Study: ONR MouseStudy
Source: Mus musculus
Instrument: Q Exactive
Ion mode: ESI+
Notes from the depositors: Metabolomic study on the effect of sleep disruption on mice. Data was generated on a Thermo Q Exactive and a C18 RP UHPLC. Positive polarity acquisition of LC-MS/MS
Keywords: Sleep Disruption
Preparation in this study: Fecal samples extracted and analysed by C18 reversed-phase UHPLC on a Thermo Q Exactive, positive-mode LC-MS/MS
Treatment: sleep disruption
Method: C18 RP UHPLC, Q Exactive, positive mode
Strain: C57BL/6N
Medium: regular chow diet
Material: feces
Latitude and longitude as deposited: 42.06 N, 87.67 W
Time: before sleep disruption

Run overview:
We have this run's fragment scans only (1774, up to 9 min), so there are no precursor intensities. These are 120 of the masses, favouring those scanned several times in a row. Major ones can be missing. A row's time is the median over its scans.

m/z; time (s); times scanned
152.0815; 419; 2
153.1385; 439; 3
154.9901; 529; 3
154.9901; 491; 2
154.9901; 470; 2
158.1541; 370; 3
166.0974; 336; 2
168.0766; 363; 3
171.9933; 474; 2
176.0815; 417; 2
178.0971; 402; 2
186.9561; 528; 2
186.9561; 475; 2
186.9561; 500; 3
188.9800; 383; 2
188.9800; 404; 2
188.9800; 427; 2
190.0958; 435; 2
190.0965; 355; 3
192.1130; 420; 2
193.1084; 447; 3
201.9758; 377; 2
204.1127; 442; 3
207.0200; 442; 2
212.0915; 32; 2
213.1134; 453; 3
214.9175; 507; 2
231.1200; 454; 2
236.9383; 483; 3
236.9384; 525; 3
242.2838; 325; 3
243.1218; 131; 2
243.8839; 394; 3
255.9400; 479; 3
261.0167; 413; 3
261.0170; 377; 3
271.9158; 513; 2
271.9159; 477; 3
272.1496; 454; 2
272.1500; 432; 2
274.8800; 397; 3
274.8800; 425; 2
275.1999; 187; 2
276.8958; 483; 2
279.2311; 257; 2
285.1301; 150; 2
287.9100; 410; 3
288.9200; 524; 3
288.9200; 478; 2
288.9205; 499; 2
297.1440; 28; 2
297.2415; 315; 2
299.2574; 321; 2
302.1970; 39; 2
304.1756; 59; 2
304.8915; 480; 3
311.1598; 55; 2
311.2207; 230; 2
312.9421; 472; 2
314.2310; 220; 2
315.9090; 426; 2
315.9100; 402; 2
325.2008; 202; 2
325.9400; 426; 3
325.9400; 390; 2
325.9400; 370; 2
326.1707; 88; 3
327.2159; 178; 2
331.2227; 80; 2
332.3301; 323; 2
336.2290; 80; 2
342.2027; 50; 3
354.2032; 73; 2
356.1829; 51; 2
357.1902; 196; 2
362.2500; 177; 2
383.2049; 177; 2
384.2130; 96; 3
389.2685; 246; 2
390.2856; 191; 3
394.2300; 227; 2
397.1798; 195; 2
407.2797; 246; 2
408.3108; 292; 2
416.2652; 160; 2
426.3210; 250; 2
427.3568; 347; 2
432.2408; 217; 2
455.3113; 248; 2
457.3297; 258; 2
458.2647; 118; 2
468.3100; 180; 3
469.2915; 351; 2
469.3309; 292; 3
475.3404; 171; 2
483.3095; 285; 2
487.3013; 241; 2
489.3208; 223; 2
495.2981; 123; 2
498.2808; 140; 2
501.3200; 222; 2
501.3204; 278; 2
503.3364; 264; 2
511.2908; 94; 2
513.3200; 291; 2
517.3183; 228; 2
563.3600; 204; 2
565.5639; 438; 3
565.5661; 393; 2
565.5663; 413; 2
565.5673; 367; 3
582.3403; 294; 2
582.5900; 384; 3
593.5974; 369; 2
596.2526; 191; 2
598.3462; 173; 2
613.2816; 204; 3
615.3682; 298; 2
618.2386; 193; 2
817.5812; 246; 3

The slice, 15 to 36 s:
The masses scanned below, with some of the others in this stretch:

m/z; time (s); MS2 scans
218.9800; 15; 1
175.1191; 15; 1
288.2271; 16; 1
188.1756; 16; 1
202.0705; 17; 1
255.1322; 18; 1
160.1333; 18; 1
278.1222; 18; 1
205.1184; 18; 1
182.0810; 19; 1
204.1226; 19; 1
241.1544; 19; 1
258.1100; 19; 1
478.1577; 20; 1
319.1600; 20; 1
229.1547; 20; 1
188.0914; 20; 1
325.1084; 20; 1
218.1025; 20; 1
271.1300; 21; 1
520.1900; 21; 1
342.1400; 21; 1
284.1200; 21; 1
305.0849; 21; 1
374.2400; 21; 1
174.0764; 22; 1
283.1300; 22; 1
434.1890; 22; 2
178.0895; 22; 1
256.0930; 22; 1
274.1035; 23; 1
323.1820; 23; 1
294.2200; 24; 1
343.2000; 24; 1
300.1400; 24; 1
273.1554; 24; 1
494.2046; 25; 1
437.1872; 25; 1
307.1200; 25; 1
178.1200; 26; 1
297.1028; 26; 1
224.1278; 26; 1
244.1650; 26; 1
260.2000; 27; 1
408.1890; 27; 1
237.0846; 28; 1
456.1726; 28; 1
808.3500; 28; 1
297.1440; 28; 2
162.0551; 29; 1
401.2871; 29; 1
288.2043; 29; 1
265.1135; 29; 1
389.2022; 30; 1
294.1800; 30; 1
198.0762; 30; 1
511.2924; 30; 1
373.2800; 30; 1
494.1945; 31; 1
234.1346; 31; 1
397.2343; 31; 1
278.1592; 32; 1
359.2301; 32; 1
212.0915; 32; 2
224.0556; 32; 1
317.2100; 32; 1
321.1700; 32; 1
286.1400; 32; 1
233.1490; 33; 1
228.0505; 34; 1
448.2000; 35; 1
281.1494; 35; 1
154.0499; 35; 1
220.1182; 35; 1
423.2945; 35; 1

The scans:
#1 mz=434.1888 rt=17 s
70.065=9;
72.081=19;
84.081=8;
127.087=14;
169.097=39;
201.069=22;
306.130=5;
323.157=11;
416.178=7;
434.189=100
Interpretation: C17H32N5O4S2+; most likely C17H31N5O4S2 as [M+H]+. No structure assigned.
Annotated peaks: 434.189 = C17H32N5O4S2+ precursor | 416.178 = C17H30N5O3S2+ | 323.157 = C12H27N4O2S2+ | 169.097 = C8H13N2O2+ | 127.087 = C6H11N2O+ | 84.081 = C5H10N+ | 72.081 = C4H10N+ | 70.065 = C4H8N+

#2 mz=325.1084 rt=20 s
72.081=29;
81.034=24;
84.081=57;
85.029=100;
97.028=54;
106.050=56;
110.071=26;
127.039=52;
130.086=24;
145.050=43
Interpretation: Fragments with one fitting formula: 106.050 C3H8NO3+, 85.029 C4H5O2+, 84.081 C5H10N+, 72.081 C4H10N+. Often a marker: 84.081 (lysine or pipecolate immonium); isomers are possible.

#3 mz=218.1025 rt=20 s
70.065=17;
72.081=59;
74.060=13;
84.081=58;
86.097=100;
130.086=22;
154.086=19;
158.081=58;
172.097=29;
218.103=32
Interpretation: C9H16NO5+; most likely C9H15NO5 as [M+H]+. No structure assigned.
Annotated peaks: 218.103 = C9H16NO5+ precursor | 172.097 = C8H14NO3+ | 158.081 = C7H12NO3+ | 154.086 = C8H12NO2+ | 130.086 = C6H12NO2+ | 86.097 = C5H12N+ | 84.081 = C5H10N+ | 74.060 = C3H8NO+ | 72.081 = C4H10N+ | 70.065 = C4H8N+

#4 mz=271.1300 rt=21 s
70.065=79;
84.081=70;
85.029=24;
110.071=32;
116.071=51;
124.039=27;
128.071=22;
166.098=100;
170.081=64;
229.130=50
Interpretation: Best ion formula, uncertain: C12H19N2O5+.
Annotated peaks: 170.081 = C8H12NO3+ | 128.071 = C6H10NO2+ | 124.039 = C6H6NO2+ | 116.071 = C5H10NO2+ | 85.029 = C4H5O2+ | 84.081 = C5H10N+ | 70.065 = C4H8N+

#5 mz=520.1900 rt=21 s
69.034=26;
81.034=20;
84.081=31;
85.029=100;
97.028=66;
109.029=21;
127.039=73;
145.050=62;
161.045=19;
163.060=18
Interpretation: Fragments with one fitting formula: 85.029 C4H5O2+, 84.081 C5H10N+. Often a marker: 84.081 (lysine or pipecolate immonium); isomers are possible.

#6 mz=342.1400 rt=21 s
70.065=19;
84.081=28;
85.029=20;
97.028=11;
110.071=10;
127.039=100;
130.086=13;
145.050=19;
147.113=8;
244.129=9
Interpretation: Composition C12H24NO10+; not identified further.
Annotated peaks: 145.050 = C6H9O4+ | 127.039 = C6H7O3+ | 97.028 = C5H5O2+ | 85.029 = C4H5O2+

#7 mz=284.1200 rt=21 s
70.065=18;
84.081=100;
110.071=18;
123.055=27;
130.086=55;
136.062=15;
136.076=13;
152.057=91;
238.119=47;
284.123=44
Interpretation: Fragments with one fitting formula: 84.081 C5H10N+, 70.065 C4H8N+. Often a marker: 84.081 (lysine or pipecolate immonium), 70.065 (proline immonium); isomers are possible.

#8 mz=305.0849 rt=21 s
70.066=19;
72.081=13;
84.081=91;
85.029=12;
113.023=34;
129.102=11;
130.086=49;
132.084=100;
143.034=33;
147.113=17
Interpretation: Losses from the precursor: C6H10O5 to 143.034. Fragments with one fitting formula: 113.023 C5H5O3+, 85.029 C4H5O2+, 84.081 C5H10N+, 72.081 C4H10N+, 70.066 C4H8N+. Often a marker: 84.081 (lysine or pipecolate immonium), 70.066 (proline immonium); isomers are possible.

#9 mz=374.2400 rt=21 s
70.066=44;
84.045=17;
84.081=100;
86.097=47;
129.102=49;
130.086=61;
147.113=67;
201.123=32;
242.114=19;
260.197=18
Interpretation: [M+H]+ of C16H31N5O5; a weak lead is asparagylleucyllysine, CC(C)CC(NC(=O)C(N)CC(N)=O)C(=O)NC(CCCCN)C(=O)O or something close to it.
Possible structures for C16H31N5O5 [M+H]+ (probability): asparagylleucyllysine, CC(C)CC(NC(=O)C(N)CC(N)=O)C(=O)NC(CCCCN)C(=O)O (0.20) | asparagylisoleucyllysine, CCC(C)C(NC(=O)C(N)CC(N)=O)C(=O)NC(CCCCN)C(=O)O (0.07) | not listed (0.73)
Annotated peaks: 260.197 = C12H26N3O3+ | 242.114 = C10H16N3O4+ | 201.123 = C9H17N2O3+ | 147.113 = C6H15N2O2+ | 130.086 = C6H12NO2+ | 129.102 = C6H13N2O+ | 86.097 = C5H12N+ | 84.081 = C5H10N+ | 84.045 = C4H6NO+ | 70.066 = C4H8N+

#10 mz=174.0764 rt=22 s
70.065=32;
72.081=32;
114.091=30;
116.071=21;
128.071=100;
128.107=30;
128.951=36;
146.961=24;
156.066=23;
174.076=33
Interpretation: C7H12NO4+; most likely C7H11NO4 as [M+H]+. No structure assigned.
Annotated peaks: 174.076 = C7H12NO4+ precursor | 156.066 = C7H10NO3+ | 128.071 = C6H10NO2+ | 116.071 = C5H10NO2+ | 72.081 = C4H10N+ | 70.065 = C4H8N+

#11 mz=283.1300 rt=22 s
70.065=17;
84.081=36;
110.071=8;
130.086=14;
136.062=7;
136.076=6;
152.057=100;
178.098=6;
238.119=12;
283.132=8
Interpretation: Best ion formula, uncertain: C13H19N2O5+.
Possible structures for C13H18N2O5 [M+H]+ (probability): 2-amino-6-[(2,3-dihydroxybenzoyl)amino]hexanoic acid, NC(CCCCNC(=O)c1cccc(O)c1O)C(=O)O (0.34) | 6-amino-2-[(2,3-dihydroxybenzoyl)amino]hexanoic acid, NCCCCC(NC(=O)c1cccc(O)c1O)C(=O)O (0.18) | not listed (0.48)
Annotated peaks: 136.076 = C8H10NO+ | 130.086 = C6H12NO2+ | 84.081 = C5H10N+ | 70.065 = C4H8N+

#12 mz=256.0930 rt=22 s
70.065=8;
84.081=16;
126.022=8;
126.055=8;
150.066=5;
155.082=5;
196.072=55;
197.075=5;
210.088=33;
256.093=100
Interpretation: Ranked ion formulas (unconfirmed): C10H14N3O5+ 0.86. If right, neutral C10H13N3O5, [M+H]+. If C10H14N3O5+: peaks explained: 210.088 C9H12N3O3+, 196.072 C8H10N3O3+, 155.082 C7H11N2O2+, 150.066 C7H8N3O+, 126.055 C6H8NO2+, 84.081 C5H10N+, 70.065 C4H8N+. Losses from the precursor: CH2O2 to 210.088, C2H4O2 to 196.072.

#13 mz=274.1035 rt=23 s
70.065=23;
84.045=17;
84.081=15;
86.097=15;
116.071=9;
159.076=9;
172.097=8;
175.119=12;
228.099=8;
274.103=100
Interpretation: Best ion formula, uncertain: C10H16N3O6+.
Annotated peaks: 274.103 = C10H16N3O6+ precursor | 228.099 = C9H14N3O4+ | 172.097 = C8H14NO3+ | 159.076 = C6H11N2O3+ | 116.071 = C5H10NO2+ | 86.097 = C5H12N+ | 84.081 = C5H10N+ | 84.045 = C4H6NO+ | 70.065 = C4H8N+

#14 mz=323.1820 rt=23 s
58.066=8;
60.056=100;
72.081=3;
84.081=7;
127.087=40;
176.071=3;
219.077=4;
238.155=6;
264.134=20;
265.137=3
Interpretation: Best ion formula, uncertain: C14H23N6O3+.
Annotated peaks: 264.134 = C13H18N3O3+ | 238.155 = C12H20N3O2+ | 127.087 = C6H11N2O+ | 84.081 = C5H10N+ | 58.066 = C3H8N+

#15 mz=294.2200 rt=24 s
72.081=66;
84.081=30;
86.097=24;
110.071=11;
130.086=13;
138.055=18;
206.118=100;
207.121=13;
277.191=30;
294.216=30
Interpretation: C16H28N3O2+; most likely C16H27N3O2 as [M+H]+. No structure assigned.
Possible structures for C16H27N3O2 [M+H]+ (probability): NCCCCNCCCNC(=O)CCc1ccc(O)cc1 (in silico) (0.17) | NCCCNCCCCNC(=O)CCc1ccc(O)cc1 (in silico) (0.05) | not listed (0.78)
Annotated peaks: 294.216 = C16H28N3O2+ precursor | 277.191 = C16H25N2O2+ | 206.118 = C12H16NO2+ | 138.055 = C7H8NO2+ | 130.086 = C6H12NO2+ | 110.071 = C5H8N3+ | 86.097 = C5H12N+ | 84.081 = C5H10N+ | 72.081 = C4H10N+

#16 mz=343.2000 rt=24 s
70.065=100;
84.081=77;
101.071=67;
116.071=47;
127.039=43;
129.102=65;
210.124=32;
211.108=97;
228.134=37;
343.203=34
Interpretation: C15H27N4O5+; most likely C15H26N4O5 as [M+H]+. No structure assigned.
Annotated peaks: 228.134 = C10H18N3O3+ | 211.108 = C10H15N2O3+ | 210.124 = C10H16N3O2+ | 129.102 = C6H13N2O+ | 127.039 = C6H7O3+ | 116.071 = C5H10NO2+ | 101.071 = C4H9N2O+ | 84.081 = C5H10N+ | 70.065 = C4H8N+

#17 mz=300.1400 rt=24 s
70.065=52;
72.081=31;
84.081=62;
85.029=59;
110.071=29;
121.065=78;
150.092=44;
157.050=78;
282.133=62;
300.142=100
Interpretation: C15H20F2NO3+; most likely C15H19F2NO3 as [M+H]+. No structure assigned.
Possible structures for C15H19F2NO3 [M+H]+ (probability): O=C(CN1CCCCC1CO)c1ccc(OC(F)F)cc1 (0.43) | not listed (0.57)
Annotated peaks: 300.142 = C15H20F2NO3+ precursor | 85.029 = C4H5O2+ | 84.081 = C5H10N+ | 72.081 = C4H10N+ | 70.065 = C4H8N+

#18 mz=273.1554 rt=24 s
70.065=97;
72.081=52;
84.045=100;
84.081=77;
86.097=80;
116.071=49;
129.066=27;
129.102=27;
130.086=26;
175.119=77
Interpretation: Best ion formula, uncertain: C11H21N4O4+.
Annotated peaks: 175.119 = C6H15N4O2+ | 130.086 = C6H12NO2+ | 129.102 = C6H13N2O+ | 129.066 = C5H9N2O2+ | 116.071 = C5H10NO2+ | 86.097 = C5H12N+ | 84.081 = C5H10N+ | 84.045 = C4H6NO+ | 72.081 = C4H10N+ | 70.065 = C4H8N+

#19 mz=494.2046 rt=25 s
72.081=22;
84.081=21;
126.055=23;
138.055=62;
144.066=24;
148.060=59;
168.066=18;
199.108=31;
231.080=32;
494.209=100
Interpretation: Fragments with one fitting formula: 144.066 C6H10NO3+, 84.081 C5H10N+, 72.081 C4H10N+. Often a marker: 84.081 (lysine or pipecolate immonium); isomers are possible.

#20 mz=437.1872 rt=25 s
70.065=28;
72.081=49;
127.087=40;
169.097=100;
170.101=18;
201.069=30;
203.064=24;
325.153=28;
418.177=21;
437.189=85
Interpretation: C16H29N4O10+; most likely C16H28N4O10 as [M+H]+. No structure assigned. This scan alone may not settle the call.
Annotated peaks: 437.189 = C16H29N4O10+ precursor | 325.153 = C14H21N4O5+ | 169.097 = C8H13N2O2+ | 127.087 = C6H11N2O+ | 72.081 = C4H10N+ | 70.065 = C4H8N+

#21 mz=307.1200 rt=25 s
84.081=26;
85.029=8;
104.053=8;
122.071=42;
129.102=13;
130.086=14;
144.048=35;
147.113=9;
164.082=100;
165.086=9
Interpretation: C14H19N4O2S+; most likely C14H19N4O2S as [M]+. No structure assigned.
Possible structures for C14H19N4O2S [M]+ (probability): CC(=O)Nc1nc(C)ncc1C[n+]1csc(CCO)c1C (in silico) (0.16) | CC(=O)OCCc1sc[n+](Cc2cnc(C)nc2N)c1C (0.08) | CC(=O)Nc1ccc(C[n+]2csc(CCO)c2C)c(N)n1 (0.05) | not listed (0.71)
Annotated peaks: 164.082 = C8H10N3O+ | 147.113 = C6H15N2O2+ | 144.048 = C6H10NOS+ | 130.086 = C6H12NO2+ | 129.102 = C6H13N2O+ | 122.071 = C6H8N3+ | 104.053 = C4H10NS+ | 85.029 = C4H5O2+ | 84.081 = C5H10N+

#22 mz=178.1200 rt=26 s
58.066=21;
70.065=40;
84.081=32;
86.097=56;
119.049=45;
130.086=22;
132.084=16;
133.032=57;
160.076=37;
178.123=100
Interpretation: C11H16NO+; most likely C11H15NO as [M+H]+. No structure assigned.
Annotated peaks: 178.123 = C11H16NO+ precursor | 119.049 = C8H7O+ | 86.097 = C5H12N+ | 84.081 = C5H10N+ | 70.065 = C4H8N+ | 58.066 = C3H8N+

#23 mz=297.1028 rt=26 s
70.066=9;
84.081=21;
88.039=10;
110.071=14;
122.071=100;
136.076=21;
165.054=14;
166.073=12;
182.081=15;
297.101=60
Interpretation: Fragments with one fitting formula: 88.039 C3H6NO2+, 84.081 C5H10N+, 70.066 C4H8N+. Often a marker: 84.081 (lysine or pipecolate immonium); isomers are possible.

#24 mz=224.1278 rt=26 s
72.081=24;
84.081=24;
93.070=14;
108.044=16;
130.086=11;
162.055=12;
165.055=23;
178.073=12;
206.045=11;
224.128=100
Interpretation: Best ion formula, uncertain: C12H18NO3+.
Annotated peaks: 224.128 = C12H18NO3+ precursor | 165.055 = C9H9O3+ | 162.055 = C9H8NO2+ | 130.086 = C6H12NO2+ | 108.044 = C6H6NO+ | 93.070 = C7H9+ | 84.081 = C5H10N+ | 72.081 = C4H10N+

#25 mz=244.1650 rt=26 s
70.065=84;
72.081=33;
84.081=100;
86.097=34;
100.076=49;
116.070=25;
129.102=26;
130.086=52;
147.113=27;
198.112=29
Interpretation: C11H22N3O3+; most likely C11H21N3O3 as [M+H]+. No structure assigned.
Possible structures for C11H21N3O3 [M+H]+ (probability): prolyllysine, NCCCCC(NC(=O)C1CCCN1)C(=O)O (0.09) | Lysylproline, NCCCCC(N)C(=O)N1CCCC1C(=O)O (0.03) | not listed (0.88)
Annotated peaks: 198.112 = C10H16NO3+ | 147.113 = C6H15N2O2+ | 130.086 = C6H12NO2+ | 129.102 = C6H13N2O+ | 116.070 = C5H10NO2+ | 100.076 = C5H10NO+ | 86.097 = C5H12N+ | 84.081 = C5H10N+ | 72.081 = C4H10N+ | 70.065 = C4H8N+

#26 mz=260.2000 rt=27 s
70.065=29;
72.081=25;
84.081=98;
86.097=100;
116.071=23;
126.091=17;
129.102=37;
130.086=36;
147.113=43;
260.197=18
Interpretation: Fragments with one fitting formula: 86.097 C5H12N+, 84.081 C5H10N+, 72.081 C4H10N+, 70.065 C4H8N+. Often a marker: 86.097 (leucine or isoleucine immonium), 84.081 (lysine or pipecolate immonium), 70.065 (proline immonium); isomers are possible.

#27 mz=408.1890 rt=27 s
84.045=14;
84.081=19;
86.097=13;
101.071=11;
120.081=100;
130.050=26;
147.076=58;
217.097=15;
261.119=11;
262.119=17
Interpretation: Likely Phe-Asn-Gln, NC(=O)CCC(NC(=O)C(CC(N)=O)NC(=O)C(N)Cc1ccccc1)C(=O)O or a close isomer (C18H25N5O6, [M+H]+).
Annotated peaks: 262.119 = C13H16N3O3+ | 261.119 = C9H17N4O5+ | 217.097 = C12H13N2O2+ | 147.076 = C5H11N2O3+ | 130.050 = C5H8NO3+ | 120.081 = C8H10N+ | 101.071 = C4H9N2O+ | 86.097 = C5H12N+ | 84.081 = C5H10N+ | 84.045 = C4H6NO+

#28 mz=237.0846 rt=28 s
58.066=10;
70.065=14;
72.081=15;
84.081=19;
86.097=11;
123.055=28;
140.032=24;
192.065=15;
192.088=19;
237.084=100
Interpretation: Best ion formula, uncertain: C9H14N2NaO4+.
Annotated peaks: 237.084 = C9H14N2NaO4+ precursor | 140.032 = C4H7NNaO3+ | 123.055 = C6H7N2O+ | 86.097 = C5H12N+ | 84.081 = C5H10N+ | 72.081 = C4H10N+ | 70.065 = C4H8N+ | 58.066 = C3H8N+

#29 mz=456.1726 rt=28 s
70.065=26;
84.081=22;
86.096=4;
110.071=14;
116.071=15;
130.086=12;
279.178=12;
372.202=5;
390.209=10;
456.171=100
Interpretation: C17H31N5NaO4S2+; most likely C17H31N5O4S2 as [M+Na]+. No structure assigned. This ion alone may not settle the call.
Annotated peaks: 456.171 = C17H31N5NaO4S2+ precursor | 390.209 = C17H29N5NaO4+ | 279.178 = C12H24N4NaO2+ | 130.086 = C6H12NO2+ | 116.071 = C5H10NO2+ | 110.071 = C5H8N3+ | 86.096 = C5H12N+ | 84.081 = C5H10N+ | 70.065 = C4H8N+

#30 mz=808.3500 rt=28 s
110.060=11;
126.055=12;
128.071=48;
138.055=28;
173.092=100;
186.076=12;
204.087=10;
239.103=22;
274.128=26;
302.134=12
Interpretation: [M+H]+ of C32H53N7O17; a weak lead is CC(=O)NC1C(O)OC(CO)C(O)C1OC(C)C(=O)NC(C)C(=O)NC(CCC(=O)NC(CCCC(N)C(=O)O)C(=O)NC(C)C(=O)NC(C)C(=O)O)C(=O)O or something close to it.
Possible structures for C32H53N7O17 [M+H]+ (probability): CC(=O)NC1C(O)OC(CO)C(O)C1OC(C)C(=O)NC(C)C(=O)NC(CCC(=O)NC(CCCC(N)C(=O)O)C(=O)NC(C)C(=O)NC(C)C(=O)O)C(=O)O (0.38) | CC(=O)NC1C(O)OC(CO)C(O)C1OC(C)C(=O)NC(C)C(=O)NC(C)C(=O)NC(CCC(=O)NC(CCCC(N)C(=O)O)C(=O)NC(C)C(=O)O)C(=O)O (in silico) (0.03) | not listed (0.59)
Annotated peaks: 173.092 = C7H13N2O3+ | 138.055 = C7H8NO2+ | 128.071 = C6H10NO2+ | 126.055 = C6H8NO2+ | 110.060 = C6H8NO+

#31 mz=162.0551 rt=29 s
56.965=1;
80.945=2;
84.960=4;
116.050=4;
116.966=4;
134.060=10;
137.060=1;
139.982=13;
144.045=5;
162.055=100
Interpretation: C9H8NO2+; most likely C9H7NO2 as [M+H]+. No structure assigned.

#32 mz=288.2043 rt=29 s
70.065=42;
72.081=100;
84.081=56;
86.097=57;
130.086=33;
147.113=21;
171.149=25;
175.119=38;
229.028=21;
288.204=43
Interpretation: [M+H]+ of C12H25N5O3; a weak lead is isoleucylarginine, CCC(C)C(N)C(=O)NC(CCCN=C(N)N)C(=O)O or something close to it.
Annotated peaks: 288.204 = C12H26N5O3+ precursor | 175.119 = C6H15N4O2+ | 171.149 = C9H19N2O+ | 147.113 = C6H15N2O2+ | 130.086 = C6H12NO2+ | 86.097 = C5H12N+ | 84.081 = C5H10N+ | 72.081 = C4H10N+ | 70.065 = C4H8N+

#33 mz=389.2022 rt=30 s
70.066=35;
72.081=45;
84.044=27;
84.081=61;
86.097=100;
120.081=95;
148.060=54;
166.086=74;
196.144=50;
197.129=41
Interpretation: [M+H]+ of C16H28N4O7; a weak lead is Leu-Glu-Gln, CC(C)CC(N)C(=O)NC(CCC(=O)O)C(=O)NC(CCC(N)=O)C(=O)O or something close to it.
Annotated peaks: 197.129 = C10H17N2O2+ | 196.144 = C10H18N3O+ | 166.086 = C9H12NO2+ | 148.060 = C5H10NO4+ | 120.081 = C8H10N+ | 86.097 = C5H12N+ | 84.081 = C5H10N+ | 84.044 = C4H6NO+ | 72.081 = C4H10N+ | 70.066 = C4H8N+

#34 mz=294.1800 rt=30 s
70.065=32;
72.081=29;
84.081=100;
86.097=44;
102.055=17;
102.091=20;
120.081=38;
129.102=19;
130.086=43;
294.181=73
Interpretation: C15H24N3O3+; most likely C15H23N3O3 as [M+H]+. No structure assigned. This scan alone may not settle the call.
Possible structures for C15H23N3O3 [M+H]+ (probability): Lysylphenylalanine, NCCCCC(N)C(=O)NC(Cc1ccccc1)C(=O)O (0.34) | phenylalanyllysine, NCCCCC(NC(=O)C(N)Cc1ccccc1)C(=O)O (0.08) | not listed (0.58)
Annotated peaks: 294.181 = C15H24N3O3+ precursor | 130.086 = C6H12NO2+ | 129.102 = C6H13N2O+ | 120.081 = C8H10N+ | 102.091 = C5H12NO+ | 102.055 = C4H8NO2+ | 86.097 = C5H12N+ | 84.081 = C5H10N+ | 72.081 = C4H10N+ | 70.065 = C4H8N+

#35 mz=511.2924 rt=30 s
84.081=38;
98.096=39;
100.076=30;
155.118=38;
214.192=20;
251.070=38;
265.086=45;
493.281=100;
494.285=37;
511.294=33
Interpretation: C28H39N4O5+; most likely C28H38N4O5 as [M+H]+. No structure assigned.
Annotated peaks: 511.294 = C28H39N4O5+ precursor | 493.281 = C28H37N4O4+ | 265.086 = C17H13O3+ | 251.070 = C16H11O3+ | 214.192 = C11H24N3O+ | 155.118 = C8H15N2O+ | 100.076 = C5H10NO+ | 98.096 = C6H12N+ | 84.081 = C5H10N+

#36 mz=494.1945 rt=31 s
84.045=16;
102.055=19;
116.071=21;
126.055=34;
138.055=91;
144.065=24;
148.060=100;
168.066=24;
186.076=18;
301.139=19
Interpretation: Best ion formula, uncertain: C19H32N3O12+. This scan alone may not settle the call.
Possible structures for C19H31N3O12 [M+H]+ (probability): CC(=O)NC1C(O)OC(CO)C(O)C1OC(C)C(=O)NC(C)C(=O)NC(CCC(=O)O)C(=O)O (0.15) | not listed (0.85)
Annotated peaks: 301.139 = C13H21N2O6+ | 186.076 = C8H12NO4+ | 168.066 = C8H10NO3+ | 148.060 = C5H10NO4+ | 144.065 = C6H10NO3+ | 138.055 = C7H8NO2+ | 126.055 = C6H8NO2+ | 116.071 = C5H10NO2+ | 102.055 = C4H8NO2+ | 84.045 = C4H6NO+

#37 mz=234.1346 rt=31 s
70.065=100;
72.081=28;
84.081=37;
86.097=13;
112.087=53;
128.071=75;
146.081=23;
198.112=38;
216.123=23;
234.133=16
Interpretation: C10H20NO5+; most likely C10H19NO5 as [M+H]+. No structure assigned. This scan alone may not settle the call.
Annotated peaks: 234.133 = C10H20NO5+ precursor | 216.123 = C10H18NO4+ | 198.112 = C10H16NO3+ | 146.081 = C6H12NO3+ | 128.071 = C6H10NO2+ | 86.097 = C5H12N+ | 84.081 = C5H10N+ | 72.081 = C4H10N+ | 70.065 = C4H8N+

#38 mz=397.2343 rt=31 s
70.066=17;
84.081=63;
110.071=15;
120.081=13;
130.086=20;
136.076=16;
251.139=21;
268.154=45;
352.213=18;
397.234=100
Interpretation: Ranked ion formulas (unconfirmed): C20H33N2O6+ 0.12. Losses from the precursor: CH3NO to 352.213. Fragments with one fitting formula: 120.081 C8H10N+, 84.081 C5H10N+, 70.066 C4H8N+. Often a marker: 120.081 (phenylalanine immonium), 84.081 (lysine or pipecolate immonium), 70.066 (proline immonium); isomers are possible.

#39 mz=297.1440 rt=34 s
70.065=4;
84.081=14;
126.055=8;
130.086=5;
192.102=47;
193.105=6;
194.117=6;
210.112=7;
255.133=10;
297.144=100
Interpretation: C14H21N2O5+; most likely C14H20N2O5 as [M+H]+. No structure assigned. This scan alone may not settle the call.
Possible structures for C14H20N2O5 [M+H]+ (probability): CC(=O)NC(CCCCn1cc(O)c(=O)cc1C)C(=O)O (in silico) (0.07) | CC(=O)NC(CCCCn1ccc(=O)c(O)c1C)C(=O)O (in silico) (0.05) | CC(=O)NC(CCCCNCC(=O)c1ccco1)C(=O)O (in silico) (0.04) | not listed (0.84)
Annotated peaks: 297.144 = C14H21N2O5+ precursor | 255.133 = C12H19N2O4+ | 210.112 = C11H16NO3+ | 194.117 = C11H16NO2+ | 192.102 = C11H14NO2+ | 130.086 = C6H12NO2+ | 126.055 = C6H8NO2+ | 84.081 = C5H10N+ | 70.065 = C4H8N+

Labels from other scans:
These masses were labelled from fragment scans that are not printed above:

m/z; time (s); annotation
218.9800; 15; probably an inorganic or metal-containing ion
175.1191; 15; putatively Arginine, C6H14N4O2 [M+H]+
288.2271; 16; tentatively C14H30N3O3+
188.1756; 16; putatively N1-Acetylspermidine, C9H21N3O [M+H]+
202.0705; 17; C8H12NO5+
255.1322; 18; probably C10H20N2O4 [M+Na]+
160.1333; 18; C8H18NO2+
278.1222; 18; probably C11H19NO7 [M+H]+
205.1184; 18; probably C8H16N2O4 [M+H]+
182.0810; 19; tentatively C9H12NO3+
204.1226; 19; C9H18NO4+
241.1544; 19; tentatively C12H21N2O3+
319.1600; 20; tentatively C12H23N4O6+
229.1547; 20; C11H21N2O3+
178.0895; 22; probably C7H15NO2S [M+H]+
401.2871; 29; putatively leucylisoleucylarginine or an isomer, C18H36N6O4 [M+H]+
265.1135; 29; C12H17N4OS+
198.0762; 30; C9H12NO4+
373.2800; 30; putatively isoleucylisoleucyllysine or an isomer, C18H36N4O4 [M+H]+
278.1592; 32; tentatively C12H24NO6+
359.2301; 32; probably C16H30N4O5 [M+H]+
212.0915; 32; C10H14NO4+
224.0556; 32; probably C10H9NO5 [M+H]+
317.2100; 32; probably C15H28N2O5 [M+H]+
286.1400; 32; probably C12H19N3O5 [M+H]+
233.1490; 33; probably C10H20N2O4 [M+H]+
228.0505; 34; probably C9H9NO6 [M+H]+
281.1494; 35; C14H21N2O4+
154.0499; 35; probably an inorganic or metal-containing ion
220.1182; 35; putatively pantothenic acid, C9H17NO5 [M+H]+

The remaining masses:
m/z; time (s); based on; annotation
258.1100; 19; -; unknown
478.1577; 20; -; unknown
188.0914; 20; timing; probably [M+H-NH3]+ of the molecule that gives 205.1184 (C8H16N2O4)
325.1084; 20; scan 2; unknown
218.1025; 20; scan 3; probably C9H15NO5 [M+H]+
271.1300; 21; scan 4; tentatively C12H19N2O5+
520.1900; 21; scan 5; unknown
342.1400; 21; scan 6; C12H24NO10+
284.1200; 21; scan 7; unknown
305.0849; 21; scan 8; unknown
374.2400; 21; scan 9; tentatively asparagylleucyllysine or an isomer, C16H31N5O5 [M+H]+
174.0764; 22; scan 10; probably C7H11NO4 [M+H]+
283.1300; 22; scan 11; tentatively C13H19N2O5+
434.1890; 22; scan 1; probably C17H31N5O4S2 [M+H]+
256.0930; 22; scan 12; unknown
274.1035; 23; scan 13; tentatively C10H16N3O6+
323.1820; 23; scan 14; tentatively C14H23N6O3+
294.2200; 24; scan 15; probably C16H27N3O2 [M+H]+
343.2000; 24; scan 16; probably C15H26N4O5 [M+H]+
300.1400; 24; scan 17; probably C15H19F2NO3 [M+H]+
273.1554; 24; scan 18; tentatively C11H21N4O4+
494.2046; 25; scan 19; unknown
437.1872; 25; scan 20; probably C16H28N4O10 [M+H]+
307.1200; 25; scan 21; probably C14H19N4O2S [M]+
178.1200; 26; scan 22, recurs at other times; probably C11H15NO [M+H]+ (perhaps background, or a peak's tail)
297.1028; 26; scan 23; unknown
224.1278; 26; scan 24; tentatively C12H18NO3+
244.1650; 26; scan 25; probably C11H21N3O3 [M+H]+
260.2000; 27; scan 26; unknown
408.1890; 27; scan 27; likely Phe-Asn-Gln or an isomer, C18H25N5O6 [M+H]+
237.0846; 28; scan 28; tentatively C9H14N2NaO4+
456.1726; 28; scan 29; probably C17H31N5O4S2 [M+Na]+
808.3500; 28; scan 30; tentatively CC(=O)NC1C(O)OC(CO)C(O)C1OC(C)C(=O)NC(C)C(=O)NC(CCC(=O)NC(CCCC(N)C(=O)O)C(=O)NC(C)C(=O)NC(C)C(=O)O)C(=O)O or an isomer, C32H53N7O17 [M+H]+
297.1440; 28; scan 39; probably C14H20N2O5 [M+H]+
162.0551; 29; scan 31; probably C9H7NO2 [M+H]+
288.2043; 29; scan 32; tentatively isoleucylarginine or an isomer, C12H25N5O3 [M+H]+
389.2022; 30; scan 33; tentatively Leu-Glu-Gln or an isomer, C16H28N4O7 [M+H]+
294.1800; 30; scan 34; probably C15H23N3O3 [M+H]+
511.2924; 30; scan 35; probably C28H38N4O5 [M+H]+
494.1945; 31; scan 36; tentatively C19H32N3O12+
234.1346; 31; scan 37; probably C10H19NO5 [M+H]+
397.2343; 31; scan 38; unknown
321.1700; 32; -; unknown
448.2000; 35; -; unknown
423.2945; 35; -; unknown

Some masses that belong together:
- At 18 s, 2 masses probably come from one molecule, C8H16N2O4: 205.1184 [M+H]+ and 188.0914 [M+H-NH3]+.